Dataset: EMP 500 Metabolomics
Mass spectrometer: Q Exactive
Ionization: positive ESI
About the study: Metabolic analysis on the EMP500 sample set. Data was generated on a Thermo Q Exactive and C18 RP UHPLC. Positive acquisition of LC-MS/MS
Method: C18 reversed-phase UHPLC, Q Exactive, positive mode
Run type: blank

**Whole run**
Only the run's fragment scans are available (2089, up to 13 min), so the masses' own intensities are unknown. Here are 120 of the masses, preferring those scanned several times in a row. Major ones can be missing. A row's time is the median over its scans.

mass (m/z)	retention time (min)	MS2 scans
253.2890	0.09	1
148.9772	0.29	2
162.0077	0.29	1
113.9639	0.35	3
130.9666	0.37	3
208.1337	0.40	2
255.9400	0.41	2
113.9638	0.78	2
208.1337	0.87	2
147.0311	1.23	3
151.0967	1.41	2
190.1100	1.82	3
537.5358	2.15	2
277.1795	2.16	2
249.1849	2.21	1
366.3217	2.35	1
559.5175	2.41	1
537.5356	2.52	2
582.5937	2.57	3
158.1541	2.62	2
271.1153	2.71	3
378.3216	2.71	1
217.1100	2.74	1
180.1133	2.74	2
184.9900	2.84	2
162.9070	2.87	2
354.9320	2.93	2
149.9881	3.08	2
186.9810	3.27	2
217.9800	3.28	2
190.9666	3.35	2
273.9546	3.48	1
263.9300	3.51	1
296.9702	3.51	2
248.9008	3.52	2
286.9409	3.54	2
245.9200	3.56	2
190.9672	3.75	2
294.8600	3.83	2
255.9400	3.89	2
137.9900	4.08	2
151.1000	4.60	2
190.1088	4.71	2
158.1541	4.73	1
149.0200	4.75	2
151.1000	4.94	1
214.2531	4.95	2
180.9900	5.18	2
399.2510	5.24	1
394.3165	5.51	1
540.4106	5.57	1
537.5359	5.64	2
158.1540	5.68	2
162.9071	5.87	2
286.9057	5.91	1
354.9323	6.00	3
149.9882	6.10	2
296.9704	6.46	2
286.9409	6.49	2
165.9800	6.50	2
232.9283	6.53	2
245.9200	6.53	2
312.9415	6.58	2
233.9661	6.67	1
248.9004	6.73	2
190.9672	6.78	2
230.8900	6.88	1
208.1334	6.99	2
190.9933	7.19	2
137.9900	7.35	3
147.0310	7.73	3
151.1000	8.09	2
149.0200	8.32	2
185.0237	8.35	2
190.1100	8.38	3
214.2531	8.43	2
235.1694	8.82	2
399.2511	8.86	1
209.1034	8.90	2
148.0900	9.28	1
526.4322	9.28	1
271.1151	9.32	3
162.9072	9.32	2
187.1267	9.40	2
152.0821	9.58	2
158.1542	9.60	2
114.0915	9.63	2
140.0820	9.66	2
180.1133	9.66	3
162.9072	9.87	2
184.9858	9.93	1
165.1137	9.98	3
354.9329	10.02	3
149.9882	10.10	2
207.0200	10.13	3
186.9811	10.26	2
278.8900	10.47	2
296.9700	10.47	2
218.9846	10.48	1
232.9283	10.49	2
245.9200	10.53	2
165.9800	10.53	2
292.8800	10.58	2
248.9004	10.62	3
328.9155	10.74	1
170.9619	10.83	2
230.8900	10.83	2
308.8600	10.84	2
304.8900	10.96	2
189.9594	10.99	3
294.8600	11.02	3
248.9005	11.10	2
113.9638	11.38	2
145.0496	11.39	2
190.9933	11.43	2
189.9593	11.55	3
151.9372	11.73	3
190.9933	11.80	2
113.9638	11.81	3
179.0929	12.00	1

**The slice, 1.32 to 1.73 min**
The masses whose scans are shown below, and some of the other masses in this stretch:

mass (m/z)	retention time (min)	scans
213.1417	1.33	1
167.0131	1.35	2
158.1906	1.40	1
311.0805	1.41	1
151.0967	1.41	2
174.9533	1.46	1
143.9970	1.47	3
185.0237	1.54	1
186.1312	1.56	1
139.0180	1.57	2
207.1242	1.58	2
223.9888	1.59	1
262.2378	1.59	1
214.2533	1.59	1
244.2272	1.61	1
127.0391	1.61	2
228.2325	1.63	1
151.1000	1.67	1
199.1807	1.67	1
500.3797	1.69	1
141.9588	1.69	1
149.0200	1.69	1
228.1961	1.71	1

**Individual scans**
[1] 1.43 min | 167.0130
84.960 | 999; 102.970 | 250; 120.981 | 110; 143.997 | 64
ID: Likely inorganic or metal-containing ion. (p = 0.80)

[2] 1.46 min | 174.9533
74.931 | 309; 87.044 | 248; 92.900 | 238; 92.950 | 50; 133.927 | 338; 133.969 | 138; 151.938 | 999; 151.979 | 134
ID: Likely inorganic or metal-containing ion. (p = 0.80)

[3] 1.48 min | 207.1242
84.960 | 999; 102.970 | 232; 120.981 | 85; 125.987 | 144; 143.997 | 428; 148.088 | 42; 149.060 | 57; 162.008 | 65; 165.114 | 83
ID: Best ion formula, uncertain: C10H15N4O+. The call may need more than this one scan. Much of the strong signal is not assigned to this ion.

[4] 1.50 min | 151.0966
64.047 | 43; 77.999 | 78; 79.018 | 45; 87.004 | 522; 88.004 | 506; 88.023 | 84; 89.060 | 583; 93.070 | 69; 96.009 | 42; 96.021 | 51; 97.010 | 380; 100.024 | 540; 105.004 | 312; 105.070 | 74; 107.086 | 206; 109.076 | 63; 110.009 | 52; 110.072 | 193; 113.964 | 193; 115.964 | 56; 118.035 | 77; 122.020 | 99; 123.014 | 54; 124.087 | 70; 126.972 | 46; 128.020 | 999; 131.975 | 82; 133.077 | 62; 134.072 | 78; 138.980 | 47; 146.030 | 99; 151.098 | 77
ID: Composition C6H15O4+; not identified further. Much of the strong signal is not assigned to this ion.

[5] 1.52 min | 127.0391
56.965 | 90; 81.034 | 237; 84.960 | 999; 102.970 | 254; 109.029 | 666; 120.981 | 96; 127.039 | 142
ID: Composition C6H7O3+; not identified further. This scan alone may not settle the call.

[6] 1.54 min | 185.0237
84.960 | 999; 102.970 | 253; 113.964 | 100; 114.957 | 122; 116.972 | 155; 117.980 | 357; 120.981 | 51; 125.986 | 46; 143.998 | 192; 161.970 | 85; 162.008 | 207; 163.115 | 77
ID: Likely inorganic or metal-containing ion. (p = 0.80)

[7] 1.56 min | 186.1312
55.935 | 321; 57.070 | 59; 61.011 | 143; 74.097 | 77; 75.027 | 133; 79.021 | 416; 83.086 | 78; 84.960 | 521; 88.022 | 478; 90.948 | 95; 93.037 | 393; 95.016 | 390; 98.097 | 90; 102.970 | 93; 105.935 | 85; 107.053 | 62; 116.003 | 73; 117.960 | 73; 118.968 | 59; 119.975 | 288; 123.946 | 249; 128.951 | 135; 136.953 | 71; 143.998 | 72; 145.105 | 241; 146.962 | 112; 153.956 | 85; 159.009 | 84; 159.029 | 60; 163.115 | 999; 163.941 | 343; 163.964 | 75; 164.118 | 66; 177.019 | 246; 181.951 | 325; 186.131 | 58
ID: Best ion formula, uncertain: C10H20NS+. Much of the strong signal is not assigned to this ion.

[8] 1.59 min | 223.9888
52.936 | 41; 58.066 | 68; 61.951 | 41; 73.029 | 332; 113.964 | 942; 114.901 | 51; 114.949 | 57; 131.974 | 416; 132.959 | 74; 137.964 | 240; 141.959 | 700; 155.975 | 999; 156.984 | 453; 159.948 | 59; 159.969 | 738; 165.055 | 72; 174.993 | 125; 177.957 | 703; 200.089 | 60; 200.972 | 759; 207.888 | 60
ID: Likely inorganic or metal-containing ion. (p = 0.80)

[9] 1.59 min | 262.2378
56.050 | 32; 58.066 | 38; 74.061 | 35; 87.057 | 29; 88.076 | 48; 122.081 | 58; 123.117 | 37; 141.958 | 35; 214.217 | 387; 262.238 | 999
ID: Tentatively N,N-bis(2-hydroxyethyl)decan-1-amine oxide, CCCCCCCCCC[N+]([O-])(CCO)CCO or a related isomer (C14H31NO3, [M+H]+). (p = 0.63).
Peaks:
m/z 262.238 C14H32NO3+ precursor
m/z 214.217 C13H28NO+ (CH4O2 lost)
m/z 123.117 C9H15+
m/z 122.081 C4H12NO3+
m/z 88.076 C4H10NO+
m/z 74.061 C3H8NO+
m/z 58.066 C3H8N+
m/z 56.050 C3H6N+

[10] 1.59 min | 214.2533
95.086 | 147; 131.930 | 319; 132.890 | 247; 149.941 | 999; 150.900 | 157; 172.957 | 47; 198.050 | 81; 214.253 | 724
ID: Best ion formula, uncertain: C14H32N+. Much of the strong signal is not assigned to this ion.

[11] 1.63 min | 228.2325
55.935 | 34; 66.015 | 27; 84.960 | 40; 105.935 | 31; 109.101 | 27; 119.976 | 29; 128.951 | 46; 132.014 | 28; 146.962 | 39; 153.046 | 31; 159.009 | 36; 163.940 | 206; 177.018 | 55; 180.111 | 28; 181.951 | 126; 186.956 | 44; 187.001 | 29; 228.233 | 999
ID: Likely inorganic or metal-containing ion. (p = 0.80)

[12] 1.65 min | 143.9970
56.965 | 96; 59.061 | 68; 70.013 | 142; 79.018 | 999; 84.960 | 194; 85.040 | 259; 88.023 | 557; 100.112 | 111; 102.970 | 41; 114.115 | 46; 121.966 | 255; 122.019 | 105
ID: No confident formula. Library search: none.

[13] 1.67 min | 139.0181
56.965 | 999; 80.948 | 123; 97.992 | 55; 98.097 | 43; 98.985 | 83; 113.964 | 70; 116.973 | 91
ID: Likely inorganic or metal-containing ion. (p = 0.80)

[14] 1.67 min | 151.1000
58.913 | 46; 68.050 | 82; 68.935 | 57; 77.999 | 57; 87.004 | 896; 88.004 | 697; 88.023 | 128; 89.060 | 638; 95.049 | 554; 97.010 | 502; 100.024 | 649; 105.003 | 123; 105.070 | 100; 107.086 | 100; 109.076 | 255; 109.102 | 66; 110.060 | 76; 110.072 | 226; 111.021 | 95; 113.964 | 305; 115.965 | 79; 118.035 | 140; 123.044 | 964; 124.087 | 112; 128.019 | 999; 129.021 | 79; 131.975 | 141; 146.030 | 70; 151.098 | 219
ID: No confident formula. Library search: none.

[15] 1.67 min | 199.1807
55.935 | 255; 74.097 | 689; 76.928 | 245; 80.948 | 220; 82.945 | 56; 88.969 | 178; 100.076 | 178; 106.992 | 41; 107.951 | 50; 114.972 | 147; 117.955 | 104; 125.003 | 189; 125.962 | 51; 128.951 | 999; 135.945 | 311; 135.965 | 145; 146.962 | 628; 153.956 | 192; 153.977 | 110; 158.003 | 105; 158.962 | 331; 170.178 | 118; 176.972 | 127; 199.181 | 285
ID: Best ion formula, uncertain: C11H23N2O+. Much of the strong signal is not assigned to this ion.

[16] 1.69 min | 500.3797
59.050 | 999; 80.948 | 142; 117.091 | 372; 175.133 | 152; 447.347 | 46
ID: [M+NH4]+ of C24H50O9, probably PPG (8), CC(O)COC(C)COC(C)COC(C)COC(C)COC(C)COC(C)COC(C)CO. (p = 0.71). Likely class: Organooxygen compounds.
Structure candidates for C24H50O9 [M+NH4]+, most likely first:
PPG (8), CC(O)COC(C)COC(C)COC(C)COC(C)COC(C)COC(C)COC(C)CO (71%)
CC(O)COC(C)COC(C)COC(C)COCC(C)OCC(C)OCC(C)OCC(C)O (6%)
none of these (23%)
Peaks:
m/z 175.133 C9H19O3+
m/z 117.091 C6H13O2+
m/z 59.050 C3H7O+

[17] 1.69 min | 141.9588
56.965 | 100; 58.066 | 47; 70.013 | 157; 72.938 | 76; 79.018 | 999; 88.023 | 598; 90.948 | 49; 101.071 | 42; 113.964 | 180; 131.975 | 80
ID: Likely inorganic or metal-containing ion. (p = 0.80)

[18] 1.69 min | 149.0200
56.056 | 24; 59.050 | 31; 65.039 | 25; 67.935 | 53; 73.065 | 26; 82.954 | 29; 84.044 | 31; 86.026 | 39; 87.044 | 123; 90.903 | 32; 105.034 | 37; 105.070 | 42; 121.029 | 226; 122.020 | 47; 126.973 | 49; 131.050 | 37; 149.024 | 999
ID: No confident formula. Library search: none.

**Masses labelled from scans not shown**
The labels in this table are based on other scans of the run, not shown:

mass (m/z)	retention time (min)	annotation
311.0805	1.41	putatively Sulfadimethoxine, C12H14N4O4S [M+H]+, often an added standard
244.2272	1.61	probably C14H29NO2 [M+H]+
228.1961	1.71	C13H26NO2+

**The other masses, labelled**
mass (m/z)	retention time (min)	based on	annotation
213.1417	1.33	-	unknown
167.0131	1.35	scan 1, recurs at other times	probably an inorganic or metal-containing ion (perhaps background, or a peak's tail)
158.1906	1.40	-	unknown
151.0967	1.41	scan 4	probably C6H15O4+ (the spectrum may be mixed)
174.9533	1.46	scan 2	probably an inorganic or metal-containing ion
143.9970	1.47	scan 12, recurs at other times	unknown (perhaps background, or a peak's tail)
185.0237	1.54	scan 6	probably an inorganic or metal-containing ion
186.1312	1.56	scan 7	tentatively C10H20NS+ (the spectrum may be mixed)
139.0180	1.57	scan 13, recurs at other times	probably an inorganic or metal-containing ion (perhaps background, or a peak's tail)
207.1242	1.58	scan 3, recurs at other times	tentatively C10H15N4O+ (the spectrum may be mixed) (perhaps background, or a peak's tail)
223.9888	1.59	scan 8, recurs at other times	probably an inorganic or metal-containing ion (perhaps background, or a peak's tail)
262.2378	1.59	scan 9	tentatively N,N-bis(2-hydroxyethyl)decan-1-amine oxide or an isomer, C14H31NO3 [M+H]+, usually a lab contaminant
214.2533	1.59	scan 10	tentatively C14H32N+ (the spectrum may be mixed)
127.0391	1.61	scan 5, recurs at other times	probably C6H7O3+ (perhaps background, or a peak's tail)
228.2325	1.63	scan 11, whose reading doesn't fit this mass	unknown
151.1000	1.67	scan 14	unknown
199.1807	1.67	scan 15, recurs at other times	tentatively C11H23N2O+ (the spectrum may be mixed) (perhaps background, or a peak's tail)
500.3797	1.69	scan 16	likely PPG (8), C24H50O9 [M+NH4]+, usually a lab contaminant
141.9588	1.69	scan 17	probably an inorganic or metal-containing ion
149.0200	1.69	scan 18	unknown